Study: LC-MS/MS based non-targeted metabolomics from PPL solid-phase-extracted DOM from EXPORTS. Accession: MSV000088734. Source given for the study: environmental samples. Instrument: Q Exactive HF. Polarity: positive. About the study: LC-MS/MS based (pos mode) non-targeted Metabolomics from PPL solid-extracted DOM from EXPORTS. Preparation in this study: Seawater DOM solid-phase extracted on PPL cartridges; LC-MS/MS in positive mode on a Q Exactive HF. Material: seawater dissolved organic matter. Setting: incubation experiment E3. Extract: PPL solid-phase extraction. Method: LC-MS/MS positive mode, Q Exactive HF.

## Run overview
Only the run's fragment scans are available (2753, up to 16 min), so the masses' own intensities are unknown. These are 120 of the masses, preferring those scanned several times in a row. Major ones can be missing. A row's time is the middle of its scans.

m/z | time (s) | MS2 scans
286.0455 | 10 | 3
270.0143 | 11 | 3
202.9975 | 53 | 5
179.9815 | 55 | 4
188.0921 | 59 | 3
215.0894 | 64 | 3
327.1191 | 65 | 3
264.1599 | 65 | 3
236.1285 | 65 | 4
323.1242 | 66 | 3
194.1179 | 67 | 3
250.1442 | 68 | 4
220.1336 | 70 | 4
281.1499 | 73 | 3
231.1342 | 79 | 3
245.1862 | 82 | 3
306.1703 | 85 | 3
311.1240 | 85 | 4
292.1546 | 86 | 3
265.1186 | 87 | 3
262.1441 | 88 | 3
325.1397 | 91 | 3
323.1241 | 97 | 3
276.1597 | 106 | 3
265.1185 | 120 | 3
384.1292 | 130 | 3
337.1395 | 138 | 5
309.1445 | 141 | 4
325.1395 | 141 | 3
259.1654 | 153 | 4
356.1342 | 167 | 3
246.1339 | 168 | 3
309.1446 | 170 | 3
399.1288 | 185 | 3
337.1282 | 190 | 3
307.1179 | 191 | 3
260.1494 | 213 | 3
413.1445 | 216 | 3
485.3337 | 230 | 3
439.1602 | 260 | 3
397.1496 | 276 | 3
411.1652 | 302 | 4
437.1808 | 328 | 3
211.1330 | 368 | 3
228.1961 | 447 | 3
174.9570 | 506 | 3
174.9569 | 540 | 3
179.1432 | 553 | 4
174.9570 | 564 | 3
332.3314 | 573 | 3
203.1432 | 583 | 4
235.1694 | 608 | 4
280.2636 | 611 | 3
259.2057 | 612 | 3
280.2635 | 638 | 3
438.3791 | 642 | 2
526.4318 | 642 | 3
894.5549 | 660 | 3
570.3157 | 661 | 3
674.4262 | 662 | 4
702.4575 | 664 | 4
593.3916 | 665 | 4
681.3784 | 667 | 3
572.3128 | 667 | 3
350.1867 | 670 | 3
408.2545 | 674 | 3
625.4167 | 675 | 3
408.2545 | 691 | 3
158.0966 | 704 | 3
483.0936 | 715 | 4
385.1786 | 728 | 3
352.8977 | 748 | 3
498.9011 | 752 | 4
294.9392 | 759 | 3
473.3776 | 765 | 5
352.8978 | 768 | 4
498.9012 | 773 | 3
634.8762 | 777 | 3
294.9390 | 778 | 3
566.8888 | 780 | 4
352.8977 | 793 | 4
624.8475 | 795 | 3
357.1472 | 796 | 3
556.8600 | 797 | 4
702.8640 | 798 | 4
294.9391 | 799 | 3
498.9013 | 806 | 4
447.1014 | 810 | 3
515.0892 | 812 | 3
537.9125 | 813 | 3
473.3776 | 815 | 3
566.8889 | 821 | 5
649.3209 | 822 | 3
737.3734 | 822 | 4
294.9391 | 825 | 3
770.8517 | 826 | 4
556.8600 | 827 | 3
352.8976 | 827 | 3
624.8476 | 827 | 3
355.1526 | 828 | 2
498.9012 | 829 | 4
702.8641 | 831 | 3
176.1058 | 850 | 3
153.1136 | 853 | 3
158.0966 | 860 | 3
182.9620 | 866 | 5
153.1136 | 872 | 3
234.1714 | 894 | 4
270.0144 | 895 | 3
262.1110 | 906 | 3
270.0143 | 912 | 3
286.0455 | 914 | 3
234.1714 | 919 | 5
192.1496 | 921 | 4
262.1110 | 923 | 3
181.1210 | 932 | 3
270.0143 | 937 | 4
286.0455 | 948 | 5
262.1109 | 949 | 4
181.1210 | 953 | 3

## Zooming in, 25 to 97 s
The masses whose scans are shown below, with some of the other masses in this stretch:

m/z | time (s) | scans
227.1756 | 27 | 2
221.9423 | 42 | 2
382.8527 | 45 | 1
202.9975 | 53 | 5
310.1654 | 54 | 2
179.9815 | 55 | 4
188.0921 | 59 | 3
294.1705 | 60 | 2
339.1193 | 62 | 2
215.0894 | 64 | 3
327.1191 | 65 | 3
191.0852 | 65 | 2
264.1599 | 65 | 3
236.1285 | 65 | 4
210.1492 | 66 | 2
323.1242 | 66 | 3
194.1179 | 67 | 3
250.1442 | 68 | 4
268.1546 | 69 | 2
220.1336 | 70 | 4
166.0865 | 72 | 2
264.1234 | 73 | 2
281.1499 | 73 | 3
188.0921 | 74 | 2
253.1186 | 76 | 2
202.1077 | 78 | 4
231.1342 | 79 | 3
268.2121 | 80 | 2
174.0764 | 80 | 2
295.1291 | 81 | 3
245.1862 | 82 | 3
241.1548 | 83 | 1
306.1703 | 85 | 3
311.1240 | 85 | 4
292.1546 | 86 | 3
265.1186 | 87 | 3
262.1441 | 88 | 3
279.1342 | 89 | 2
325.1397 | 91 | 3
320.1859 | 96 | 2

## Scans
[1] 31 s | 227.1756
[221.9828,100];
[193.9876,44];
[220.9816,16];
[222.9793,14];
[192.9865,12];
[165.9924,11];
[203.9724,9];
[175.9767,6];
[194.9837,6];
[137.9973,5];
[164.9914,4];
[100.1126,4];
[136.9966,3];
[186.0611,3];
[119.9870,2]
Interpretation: Ion formula C12H23N2O2+; adduct and structure open. This scan alone may not settle the call. Some main peaks are unassigned, so the spectrum may be mixed.

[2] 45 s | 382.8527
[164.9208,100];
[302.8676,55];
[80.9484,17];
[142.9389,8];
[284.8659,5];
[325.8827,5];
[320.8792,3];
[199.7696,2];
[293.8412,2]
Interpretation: Reads as inorganic or metal-containing ion.

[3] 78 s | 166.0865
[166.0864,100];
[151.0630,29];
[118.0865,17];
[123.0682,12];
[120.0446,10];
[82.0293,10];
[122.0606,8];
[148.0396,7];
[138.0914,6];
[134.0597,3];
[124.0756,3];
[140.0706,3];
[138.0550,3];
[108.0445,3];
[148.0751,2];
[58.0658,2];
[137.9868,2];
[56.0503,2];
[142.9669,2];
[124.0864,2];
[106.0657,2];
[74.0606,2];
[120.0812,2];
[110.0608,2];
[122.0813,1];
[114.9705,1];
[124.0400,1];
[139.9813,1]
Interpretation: Ion formula C9H12NO2+; adduct and structure open.
Annotated peaks:
56.0503 C3H6N+ (C6H6O2 lost)
58.0658 C3H8N+ (C6H4O2 lost)
74.0606 C3H8NO+ (C6H4O lost)
82.0293 C4H4NO+ (C5H8O lost)
106.0657 C7H8N+ (C2H4O2 lost)
108.0445 C6H6NO+ (C3H6O lost)
110.0608 C6H8NO+ (C3H4O lost)
120.0446 C7H6NO+ (C2H6O lost)
120.0812 C8H10N+ (CH2O2 lost)
122.0606 C7H8NO+ (C2H4O lost)
123.0682 C7H9NO+•
124.0756 C7H10NO+ (C2H2O lost)
134.0597 C8H8NO+ (CH4O lost)
138.0550 C7H8NO2+ (C2H4 lost)
138.0914 C8H12NO+ (CO lost)
140.0706 C7H10NO2+ (C2H2 lost)
151.0630 C8H9NO2+•
166.0864 C9H12NO2+ (precursor)

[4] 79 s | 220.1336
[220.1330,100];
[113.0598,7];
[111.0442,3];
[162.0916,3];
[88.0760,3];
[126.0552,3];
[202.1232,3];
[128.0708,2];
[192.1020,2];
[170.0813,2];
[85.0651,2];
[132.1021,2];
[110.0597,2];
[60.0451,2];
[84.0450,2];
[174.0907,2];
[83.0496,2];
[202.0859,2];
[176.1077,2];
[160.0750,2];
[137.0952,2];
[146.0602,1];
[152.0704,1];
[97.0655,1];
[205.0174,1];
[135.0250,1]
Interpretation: Ion formula C13H18NO2+; adduct and structure open.
Annotated peaks:
60.0451 C2H6NO+ (C11H12O lost)
83.0496 C5H7O+ (C8H11NO lost)
84.0450 C4H6NO+ (C9H12O lost)
85.0651 C5H9O+ (C8H9NO lost)
88.0760 C4H10NO+ (C9H8O lost)
97.0655 C6H9O+ (C7H9NO lost)
110.0597 C6H8NO+ (C7H10O lost)
111.0442 C6H7O2+ (C7H11N lost)
113.0598 C6H9O2+ (C7H9N lost)
126.0552 C6H8NO2+ (C7H10 lost)
128.0708 C6H10NO2+ (C7H8 lost)
132.1021 C6H14NO2+ (C7H4 lost)
146.0602 C9H8NO+ (C4H10O lost)
152.0704 C8H10NO2+ (C5H8 lost)
162.0916 C10H12NO+ (C3H6O lost)
176.1077 C11H14NO+ (C2H4O lost)
192.1020 C11H14NO2+ (C2H4 lost)
202.1232 C13H16NO+ (H2O lost)
220.1330 C13H18NO2+ (precursor)

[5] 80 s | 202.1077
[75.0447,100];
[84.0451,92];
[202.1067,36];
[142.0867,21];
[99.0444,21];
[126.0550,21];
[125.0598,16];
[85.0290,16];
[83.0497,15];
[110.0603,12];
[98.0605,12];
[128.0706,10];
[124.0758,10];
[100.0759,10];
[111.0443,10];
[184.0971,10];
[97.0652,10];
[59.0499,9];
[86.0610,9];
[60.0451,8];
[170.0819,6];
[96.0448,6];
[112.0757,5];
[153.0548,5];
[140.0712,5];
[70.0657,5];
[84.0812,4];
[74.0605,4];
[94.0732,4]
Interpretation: Ion formula C9H16NO4+; adduct and structure open.
Annotated peaks:
59.0499 C3H7O+ (C6H9NO3 lost)
60.0451 C2H6NO+ (C7H10O3 lost)
70.0657 C4H8N+ (C5H8O4 lost)
75.0447 C3H7O2+ (C6H9NO2 lost)
83.0497 C5H7O+ (C4H9NO3 lost)
84.0451 C4H6NO+ (C5H10O3 lost)
84.0812 C5H10N+ (C4H6O4 lost)
85.0290 C4H5O2+ (C5H11NO2 lost)
86.0610 C4H8NO+ (C5H8O3 lost)
96.0448 C5H6NO+ (C4H10O3 lost)
97.0652 C6H9O+ (C3H7NO3 lost)
98.0605 C5H8NO+ (C4H8O3 lost)
99.0444 C5H7O2+ (C4H9NO2 lost)
100.0759 C5H10NO+ (C4H6O3 lost)
110.0603 C6H8NO+ (C3H8O3 lost)
111.0443 C6H7O2+ (C3H9NO2 lost)
112.0757 C6H10NO+ (C3H6O3 lost)
124.0758 C7H10NO+ (C2H6O3 lost)
125.0598 C7H9O2+ (C2H7NO2 lost)
126.0550 C6H8NO2+ (C3H8O2 lost)
128.0706 C6H10NO2+ (C3H6O2 lost)
140.0712 C7H10NO2+ (C2H6O2 lost)
142.0867 C7H12NO2+ (C2H4O2 lost)
153.0548 C8H9O3+
170.0819 C8H12NO3+ (CH4O lost)
184.0971 C9H14NO3+ (H2O lost)
202.1067 C9H16NO4+ (precursor)

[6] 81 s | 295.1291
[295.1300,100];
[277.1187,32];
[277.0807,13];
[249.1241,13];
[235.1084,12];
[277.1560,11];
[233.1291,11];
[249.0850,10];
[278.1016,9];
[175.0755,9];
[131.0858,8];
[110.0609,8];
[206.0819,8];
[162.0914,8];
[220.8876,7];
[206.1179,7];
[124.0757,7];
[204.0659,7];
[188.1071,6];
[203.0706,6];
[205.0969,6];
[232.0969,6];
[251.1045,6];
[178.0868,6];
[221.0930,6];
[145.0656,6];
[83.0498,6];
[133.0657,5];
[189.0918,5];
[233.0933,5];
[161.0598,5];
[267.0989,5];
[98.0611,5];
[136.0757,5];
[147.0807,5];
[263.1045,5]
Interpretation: Ion formula C14H19N2O5+; adduct and structure open.
Annotated peaks:
83.0498 C5H7O+
98.0611 C5H8NO+ (C9H11NO4 lost)
110.0609 C6H8NO+ (C8H11NO4 lost)
124.0757 C7H10NO+ (C7H9NO4 lost)
131.0858 C10H11+ (C4H8N2O5 lost)
133.0657 C9H9O+ (C5H10N2O4 lost)
136.0757 C8H10NO+ (C6H9NO4 lost)
145.0656 C10H9O+ (C4H10N2O4 lost)
147.0807 C10H11O+ (C4H8N2O4 lost)
161.0598 C10H9O2+ (C4H10N2O3 lost)
162.0914 C10H12NO+ (C4H7NO4 lost)
175.0755 C11H11O2+ (C3H8N2O3 lost)
178.0868 C10H12NO2+ (C4H7NO3 lost)
188.1071 C12H14NO+ (C2H5NO4 lost)
189.0918 C12H13O2+ (C2H6N2O3 lost)
203.0706 C12H11O3+ (C2H8N2O2 lost)
204.0659 C11H10NO3+ (C3H9NO2 lost)
206.0819 C11H12NO3+ (C3H7NO2 lost)
206.1179 C12H16NO2+ (C2H3NO3 lost)
221.0930 C11H13N2O3+ (C3H6O2 lost)
232.0969 C13H14NO3+ (CH5NO2 lost)
233.0933 C12H13N2O3+ (C2H6O2 lost)
233.1291 C13H17N2O2+ (CH2O3 lost)
235.1084 C12H15N2O3+ (C2H4O2 lost)
249.1241 C13H17N2O3+ (CH2O2 lost)
251.1045 C12H15N2O4+ (C2H4O lost)
263.1045 C13H15N2O4+ (CH4O lost)
267.0989 C12H15N2O5+ (C2H4 lost)
277.1187 C14H17N2O4+ (H2O lost)
295.1300 C14H19N2O5+ (precursor)
Ranked candidates for C14H18N2O5 [M+H]+:
NC(=O)CCC(NC(Cc1ccccc1)C(=O)O)C(=O)O, p=0.27
Aspartame, COC(=O)C(Cc1ccccc1)NC(=O)C(N)CC(=O)O, p=0.06
something else, p=0.67

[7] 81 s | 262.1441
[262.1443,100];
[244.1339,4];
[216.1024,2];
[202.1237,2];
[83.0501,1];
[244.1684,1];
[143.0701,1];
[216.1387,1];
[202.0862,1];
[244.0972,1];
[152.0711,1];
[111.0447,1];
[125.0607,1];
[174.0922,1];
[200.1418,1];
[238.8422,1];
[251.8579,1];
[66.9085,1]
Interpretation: Ion formula C15H20NO3+; adduct and structure open.
Annotated peaks:
83.0501 C5H7O+ (C10H13NO2 lost)
111.0447 C6H7O2+ (C9H13NO lost)
125.0607 C7H9O2+ (C8H11NO lost)
143.0701 C7H11O3+ (C8H9N lost)
152.0711 C8H10NO2+ (C7H10O lost)
174.0922 C11H12NO+ (C4H8O2 lost)
202.0862 C12H12NO2+ (C3H8O lost)
202.1237 C13H16NO+ (C2H4O2 lost)
216.1024 C13H14NO2+ (C2H6O lost)
216.1387 C14H18NO+ (CH2O2 lost)
244.1339 C15H18NO2+ (H2O lost)
262.1443 C15H20NO3+ (precursor)

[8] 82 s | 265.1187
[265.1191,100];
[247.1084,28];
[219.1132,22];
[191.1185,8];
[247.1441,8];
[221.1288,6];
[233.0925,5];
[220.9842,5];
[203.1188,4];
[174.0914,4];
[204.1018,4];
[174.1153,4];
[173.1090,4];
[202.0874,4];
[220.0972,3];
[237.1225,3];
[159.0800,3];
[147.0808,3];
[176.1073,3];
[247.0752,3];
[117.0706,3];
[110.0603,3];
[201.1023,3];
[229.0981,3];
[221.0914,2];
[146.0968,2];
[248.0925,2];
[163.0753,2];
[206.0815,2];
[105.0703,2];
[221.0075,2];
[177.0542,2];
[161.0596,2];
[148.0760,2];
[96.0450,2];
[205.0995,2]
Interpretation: Ion formula C13H17N2O4+; adduct and structure open.
Annotated peaks:
96.0450 C5H6NO+ (C8H11NO3 lost)
105.0703 C8H9+ (C5H8N2O4 lost)
110.0603 C6H8NO+ (C7H9NO3 lost)
117.0706 C9H9+ (C4H8N2O4 lost)
146.0968 C10H12N+ (C3H5NO4 lost)
147.0808 C10H11O+ (C3H6N2O3 lost)
148.0760 C9H10NO+ (C4H7NO3 lost)
161.0596 C10H9O2+ (C3H8N2O2 lost)
163.0753 C10H11O2+ (C3H6N2O2 lost)
174.0914 C11H12NO+ (C2H5NO3 lost)
174.1153 C11H14N2+•
176.1073 C11H14NO+ (C2H3NO3 lost)
191.1185 C11H15N2O+ (C2H2O3 lost)
201.1023 C12H13N2O+ (CH2O2 + H2O lost)
202.0874 C12H12NO2+ (CH5NO2 lost)
203.1188 C12H15N2O+ (CH2O3 lost)
204.1018 C12H14NO2+ (CH3NO2 lost)
206.0815 C11H12NO3+ (C2H5NO lost)
219.1132 C12H15N2O2+ (CH2O2 lost)
220.0972 C12H14NO3+ (CH3NO lost)
221.1288 C12H17N2O2+ (CO2 lost)
229.0981 C13H13N2O2+ (2 H2O lost)
233.0925 C12H13N2O3+ (CH4O lost)
247.1084 C13H15N2O3+ (H2O lost)
248.0925 C13H14NO4+ (NH3 lost)
265.1191 C13H17N2O4+ (precursor)

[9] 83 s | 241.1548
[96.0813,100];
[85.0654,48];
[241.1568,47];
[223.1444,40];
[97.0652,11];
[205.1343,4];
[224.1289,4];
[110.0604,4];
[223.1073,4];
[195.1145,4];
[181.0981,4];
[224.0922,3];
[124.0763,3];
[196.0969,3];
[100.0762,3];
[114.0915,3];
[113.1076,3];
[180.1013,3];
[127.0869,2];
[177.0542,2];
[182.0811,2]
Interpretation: Ion formula C12H21N2O3+; adduct and structure open.
Annotated peaks:
85.0654 C5H9O+ (C7H12N2O2 lost)
96.0813 C6H10N+ (C6H11NO3 lost)
97.0652 C6H9O+ (C6H12N2O2 lost)
205.1343 C12H17N2O+ (2 H2O lost)
223.1444 C12H19N2O2+ (H2O lost)
224.1289 C12H18NO3+ (NH3 lost)
241.1568 C12H21N2O3+ (precursor)

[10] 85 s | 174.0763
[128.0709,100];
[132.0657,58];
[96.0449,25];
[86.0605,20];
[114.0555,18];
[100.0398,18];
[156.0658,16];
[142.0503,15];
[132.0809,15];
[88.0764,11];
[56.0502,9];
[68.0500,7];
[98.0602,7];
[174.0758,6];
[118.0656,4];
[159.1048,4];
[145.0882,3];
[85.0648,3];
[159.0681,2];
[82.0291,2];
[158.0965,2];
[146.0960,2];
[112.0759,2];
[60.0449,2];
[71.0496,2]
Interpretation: Ion C7H12NO4+, likely [M+H]+ of C7H11NO4; structure open.
Annotated peaks:
56.0502 C3H6N+ (C4H6O4 lost)
68.0500 C4H6N+ (C3H6O4 lost)
86.0605 C4H8NO+ (C3H4O3 lost)
88.0764 C4H10NO+ (C3H2O3 lost)
96.0449 C5H6NO+ (C2H6O3 lost)
98.0602 C5H8NO+ (C2H4O3 lost)
100.0398 C4H6NO2+ (C3H6O2 lost)
114.0555 C5H8NO2+ (C2H4O2 lost)
128.0709 C6H10NO2+ (CH2O2 lost)
132.0657 C5H10NO3+ (C2H2O lost)
142.0503 C6H8NO3+ (CH4O lost)
156.0658 C7H10NO3+ (H2O lost)
174.0758 C7H12NO4+ (precursor)

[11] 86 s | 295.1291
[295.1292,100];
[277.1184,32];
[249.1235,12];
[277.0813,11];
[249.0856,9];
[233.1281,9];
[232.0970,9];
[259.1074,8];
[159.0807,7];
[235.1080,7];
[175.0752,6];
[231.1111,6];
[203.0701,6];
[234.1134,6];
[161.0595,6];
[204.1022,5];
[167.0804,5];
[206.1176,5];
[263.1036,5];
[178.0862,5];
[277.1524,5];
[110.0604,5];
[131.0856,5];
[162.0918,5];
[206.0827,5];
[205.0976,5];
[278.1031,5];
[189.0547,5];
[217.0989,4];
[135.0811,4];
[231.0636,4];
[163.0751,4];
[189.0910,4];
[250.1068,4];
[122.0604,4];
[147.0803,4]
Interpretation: Ion formula C14H19N2O5+; adduct and structure open.
Annotated peaks:
110.0604 C6H8NO+ (C8H11NO4 lost)
122.0604 C7H8NO+ (C7H11NO4 lost)
131.0856 C10H11+ (C4H8N2O5 lost)
135.0811 C9H11O+ (C5H8N2O4 lost)
147.0803 C10H11O+ (C4H8N2O4 lost)
159.0807 C11H11O+ (C3H8N2O4 lost)
161.0595 C10H9O2+ (C4H10N2O3 lost)
162.0918 C10H12NO+ (C4H7NO4 lost)
163.0751 C10H11O2+ (C4H8N2O3 lost)
175.0752 C11H11O2+ (C3H8N2O3 lost)
178.0862 C10H12NO2+ (C4H7NO3 lost)
189.0547 C11H9O3+ (C3H10N2O2 lost)
189.0910 C12H13O2+ (C2H6N2O3 lost)
203.0701 C12H11O3+ (C2H8N2O2 lost)
204.1022 C12H14NO2+ (C2H5NO3 lost)
205.0976 C11H13N2O2+ (C3H6O3 lost)
206.0827 C11H12NO3+ (C3H7NO2 lost)
206.1176 C12H16NO2+ (C2H3NO3 lost)
217.0989 C12H13N2O2+ (C2H6O3 lost)
232.0970 C13H14NO3+ (CH5NO2 lost)
234.1134 C13H16NO3+ (CH3NO2 lost)
235.1080 C12H15N2O3+ (C2H4O2 lost)
249.1235 C13H17N2O3+ (CH2O2 lost)
263.1036 C13H15N2O4+ (CH4O lost)
277.1184 C14H17N2O4+ (H2O lost)
278.1031 C14H16NO5+ (NH3 lost)
295.1292 C14H19N2O5+ (precursor)

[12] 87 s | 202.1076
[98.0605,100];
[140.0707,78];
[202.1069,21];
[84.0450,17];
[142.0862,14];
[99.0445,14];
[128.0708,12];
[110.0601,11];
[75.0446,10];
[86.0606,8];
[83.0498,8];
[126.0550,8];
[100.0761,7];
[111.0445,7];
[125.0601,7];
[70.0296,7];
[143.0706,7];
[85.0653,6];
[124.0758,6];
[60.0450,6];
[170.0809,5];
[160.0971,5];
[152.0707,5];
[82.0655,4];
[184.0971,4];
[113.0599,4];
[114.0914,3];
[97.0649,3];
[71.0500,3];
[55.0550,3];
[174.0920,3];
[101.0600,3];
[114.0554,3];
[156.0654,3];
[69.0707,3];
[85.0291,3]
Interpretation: Ion formula C9H16NO4+; adduct and structure open.
Annotated peaks:
60.0450 C2H6NO+ (C7H10O3 lost)
70.0296 C3H4NO+ (C6H12O3 lost)
75.0446 C3H7O2+ (C6H9NO2 lost)
82.0655 C5H8N+ (C4H8O4 lost)
83.0498 C5H7O+ (C4H9NO3 lost)
84.0450 C4H6NO+ (C5H10O3 lost)
85.0653 C5H9O+ (C4H7NO3 lost)
86.0606 C4H8NO+ (C5H8O3 lost)
98.0605 C5H8NO+ (C4H8O3 lost)
99.0445 C5H7O2+ (C4H9NO2 lost)
100.0761 C5H10NO+ (C4H6O3 lost)
110.0601 C6H8NO+ (C3H8O3 lost)
111.0445 C6H7O2+ (C3H9NO2 lost)
124.0758 C7H10NO+ (C2H6O3 lost)
125.0601 C7H9O2+ (C2H7NO2 lost)
126.0550 C6H8NO2+ (C3H8O2 lost)
128.0708 C6H10NO2+ (C3H6O2 lost)
140.0707 C7H10NO2+ (C2H6O2 lost)
142.0862 C7H12NO2+ (C2H4O2 lost)
143.0706 C7H11O3+ (C2H5NO lost)
152.0707 C8H10NO2+
160.0971 C7H14NO3+ (C2H2O lost)
170.0809 C8H12NO3+ (CH4O lost)
202.1069 C9H16NO4+ (precursor)

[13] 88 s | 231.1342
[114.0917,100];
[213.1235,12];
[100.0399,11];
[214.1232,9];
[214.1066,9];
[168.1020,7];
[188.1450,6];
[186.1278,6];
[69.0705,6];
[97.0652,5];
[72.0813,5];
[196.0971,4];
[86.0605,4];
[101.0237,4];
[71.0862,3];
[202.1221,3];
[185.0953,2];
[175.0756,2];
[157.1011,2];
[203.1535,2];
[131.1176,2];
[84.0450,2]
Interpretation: Ion formula C10H19N2O4+; adduct and structure open.
Annotated peaks:
69.0705 C5H9+ (C5H10N2O4 lost)
72.0813 C4H10N+ (C6H9NO4 lost)
97.0652 C6H9O+ (C4H10N2O3 lost)
100.0399 C4H6NO2+ (C6H13NO2 lost)
114.0917 C6H12NO+ (C4H7NO3 lost)
168.1020 C9H14NO2+ (CH5NO2 lost)
196.0971 C10H14NO3+ (H2O + NH3 lost)
213.1235 C10H17N2O3+ (H2O lost)
Ranked candidates for C10H18N2O4 [M+H]+:
4-[(6-amino-6-oxohexyl)amino]-4-oxobutanoic acid, NC(=O)CCCCCNC(=O)CCC(=O)O, p=0.18
something else, p=0.82

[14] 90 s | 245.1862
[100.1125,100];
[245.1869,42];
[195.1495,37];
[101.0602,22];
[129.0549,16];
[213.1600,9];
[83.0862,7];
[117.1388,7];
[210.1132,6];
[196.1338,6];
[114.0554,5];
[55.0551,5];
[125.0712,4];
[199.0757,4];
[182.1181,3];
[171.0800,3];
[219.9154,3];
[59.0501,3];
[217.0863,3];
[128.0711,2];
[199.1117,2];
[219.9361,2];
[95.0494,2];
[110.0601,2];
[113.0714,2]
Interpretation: Ion C12H25N2O3+, likely [M+H]+ of C12H24N2O3; structure open. Class: Fatty Acyls.
Annotated peaks:
55.0551 C4H7+ (C8H18N2O3 lost)
83.0862 C6H11+ (C6H14N2O3 lost)
100.1125 C6H14N+ (C6H11NO3 lost)
101.0602 C5H9O2+ (C7H16N2O lost)
114.0554 C5H8NO2+ (C7H17NO lost)
117.1388 C6H17N2+ (C6H8O3 lost)
125.0712 C6H9N2O+
129.0549 C6H9O3+ (C6H16N2 lost)
195.1495 C11H19N2O+
196.1338 C11H18NO2+
213.1600 C11H21N2O2+ (CH4O lost)
245.1869 C12H25N2O3+ (precursor)
Ranked candidates for C12H24N2O3 [M+H]+:
6-(6-aminohexylamino)-6-oxohexanoic acid, NCCCCCCNC(=O)CCCCC(=O)O (in silico), p=0.13
COC(=O)CCCC(=O)NCCCCCCN (in silico), p=0.04
something else, p=0.83

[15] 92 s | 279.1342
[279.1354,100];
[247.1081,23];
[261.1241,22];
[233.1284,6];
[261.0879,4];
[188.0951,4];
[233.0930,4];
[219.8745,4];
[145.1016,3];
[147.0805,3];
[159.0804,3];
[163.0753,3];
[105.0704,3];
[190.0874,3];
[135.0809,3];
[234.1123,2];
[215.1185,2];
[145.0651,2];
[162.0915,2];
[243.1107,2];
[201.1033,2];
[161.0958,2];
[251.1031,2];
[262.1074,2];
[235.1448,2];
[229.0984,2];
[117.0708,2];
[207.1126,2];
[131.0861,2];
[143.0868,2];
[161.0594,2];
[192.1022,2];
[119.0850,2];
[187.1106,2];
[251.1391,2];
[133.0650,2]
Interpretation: Tentative composition C14H19N2O4+.
Annotated peaks:
105.0704 C8H9+ (C6H10N2O4 lost)
117.0708 C9H9+ (C5H10N2O4 lost)
119.0850 C9H11+ (C5H8N2O4 lost)
131.0861 C10H11+ (C4H8N2O4 lost)
133.0650 C9H9O+ (C5H10N2O3 lost)
135.0809 C9H11O+ (C5H8N2O3 lost)
143.0868 C11H11+ (C3H8N2O4 lost)
145.0651 C10H9O+ (C4H10N2O3 lost)
145.1016 C11H13+ (C3H6N2O4 lost)
147.0805 C10H11O+ (C4H8N2O3 lost)
159.0804 C11H11O+ (C3H8N2O3 lost)
161.0594 C10H9O2+ (C4H10N2O2 lost)
161.0958 C11H13O+ (C3H6N2O3 lost)
162.0915 C10H12NO+ (C4H7NO3 lost)
163.0753 C10H11O2+ (C4H8N2O2 lost)
188.0951 C11H12N2O+•
190.0874 C11H12NO2+ (C3H7NO2 lost)
192.1022 C11H14NO2+ (C3H5NO2 lost)
201.1033 C12H13N2O+ (C2H6O3 lost)
207.1126 C11H15N2O2+ (C3H4O2 lost)
215.1185 C13H15N2O+ (CH2O2 + H2O lost)
229.0984 C13H13N2O2+
233.0930 C12H13N2O3+ (C2H6O lost)
233.1284 C13H17N2O2+ (CH2O2 lost)
235.1448 C13H19N2O2+ (CO2 lost)
247.1081 C13H15N2O3+ (CH4O lost)
251.1031 C12H15N2O4+ (C2H4 lost)
251.1391 C13H19N2O3+ (CO lost)
261.1241 C14H17N2O3+ (H2O lost)
262.1074 C14H16NO4+ (NH3 lost)
279.1354 C14H19N2O4+ (precursor)

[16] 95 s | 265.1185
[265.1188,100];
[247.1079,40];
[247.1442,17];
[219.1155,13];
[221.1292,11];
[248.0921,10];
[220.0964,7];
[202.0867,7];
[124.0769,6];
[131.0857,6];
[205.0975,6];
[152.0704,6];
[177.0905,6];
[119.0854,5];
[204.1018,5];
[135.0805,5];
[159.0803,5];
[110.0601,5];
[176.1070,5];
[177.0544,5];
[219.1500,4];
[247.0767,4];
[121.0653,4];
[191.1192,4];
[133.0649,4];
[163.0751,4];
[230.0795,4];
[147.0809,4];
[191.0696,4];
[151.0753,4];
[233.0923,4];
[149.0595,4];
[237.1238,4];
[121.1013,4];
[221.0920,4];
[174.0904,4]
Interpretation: Ion formula C13H17N2O4+; adduct and structure open.
Annotated peaks:
110.0601 C6H8NO+ (C7H9NO3 lost)
119.0854 C9H11+ (C4H6N2O4 lost)
121.0653 C8H9O+ (C5H8N2O3 lost)
121.1013 C9H13+ (C4H4N2O4 lost)
124.0769 C7H10NO+ (C6H7NO3 lost)
131.0857 C10H11+ (C3H6N2O4 lost)
133.0649 C9H9O+ (C4H8N2O3 lost)
135.0805 C9H11O+ (C4H6N2O3 lost)
147.0809 C10H11O+ (C3H6N2O3 lost)
149.0595 C9H9O2+ (C4H8N2O2 lost)
151.0753 C9H11O2+ (C4H6N2O2 lost)
152.0704 C8H10NO2+ (C5H7NO2 lost)
159.0803 C11H11O+ (C2H6N2O3 lost)
163.0751 C10H11O2+ (C3H6N2O2 lost)
176.1070 C11H14NO+ (C2H3NO3 lost)
177.0544 C10H9O3+ (C3H8N2O lost)
191.1192 C11H15N2O+ (C2H2O3 lost)
202.0867 C12H12NO2+ (CH5NO2 lost)
204.1018 C12H14NO2+ (CH3NO2 lost)
205.0975 C11H13N2O2+ (C2H4O2 lost)
221.0920 C11H13N2O3+ (C2H4O lost)
221.1292 C12H17N2O2+ (CO2 lost)
233.0923 C12H13N2O3+ (CH4O lost)
237.1238 C12H17N2O3+ (CO lost)
247.1079 C13H15N2O3+ (H2O lost)
248.0921 C13H14NO4+ (NH3 lost)
265.1188 C13H17N2O4+ (precursor)

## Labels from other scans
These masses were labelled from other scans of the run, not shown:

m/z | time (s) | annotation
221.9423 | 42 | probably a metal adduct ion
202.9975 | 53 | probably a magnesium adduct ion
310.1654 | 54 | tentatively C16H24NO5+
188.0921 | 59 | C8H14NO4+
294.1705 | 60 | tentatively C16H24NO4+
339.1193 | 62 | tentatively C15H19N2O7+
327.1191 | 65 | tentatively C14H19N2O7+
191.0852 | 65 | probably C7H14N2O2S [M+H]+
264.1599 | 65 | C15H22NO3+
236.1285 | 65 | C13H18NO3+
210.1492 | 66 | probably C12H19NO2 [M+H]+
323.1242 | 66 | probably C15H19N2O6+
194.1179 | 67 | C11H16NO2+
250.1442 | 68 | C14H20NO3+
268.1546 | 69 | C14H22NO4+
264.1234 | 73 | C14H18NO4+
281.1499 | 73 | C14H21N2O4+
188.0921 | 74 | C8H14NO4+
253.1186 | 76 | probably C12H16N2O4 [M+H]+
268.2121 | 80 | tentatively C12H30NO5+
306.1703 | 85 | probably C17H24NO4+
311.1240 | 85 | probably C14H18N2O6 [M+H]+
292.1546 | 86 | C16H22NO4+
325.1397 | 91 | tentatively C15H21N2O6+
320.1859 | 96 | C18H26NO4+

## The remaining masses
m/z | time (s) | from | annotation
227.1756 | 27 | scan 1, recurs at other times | probably C12H23N2O2+ (the spectrum may be mixed) (perhaps background, or a peak's tail)
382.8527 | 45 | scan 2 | probably an inorganic or metal-containing ion
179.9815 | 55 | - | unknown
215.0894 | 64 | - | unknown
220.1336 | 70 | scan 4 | C13H18NO2+
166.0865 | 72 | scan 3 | C9H12NO2+
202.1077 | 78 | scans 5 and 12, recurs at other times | C9H16NO4+ (perhaps background, or a peak's tail)
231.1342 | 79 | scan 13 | C10H19N2O4+
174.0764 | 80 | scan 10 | probably C7H11NO4 [M+H]+
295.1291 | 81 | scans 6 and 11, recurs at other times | C14H19N2O5+ (perhaps background, or a peak's tail)
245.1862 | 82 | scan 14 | probably C12H24N2O3 [M+H]+
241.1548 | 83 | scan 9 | C12H21N2O3+
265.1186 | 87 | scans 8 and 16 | C13H17N2O4+
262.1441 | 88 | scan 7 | C15H20NO3+
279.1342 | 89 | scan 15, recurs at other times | tentatively C14H19N2O4+ (perhaps background, or a peak's tail)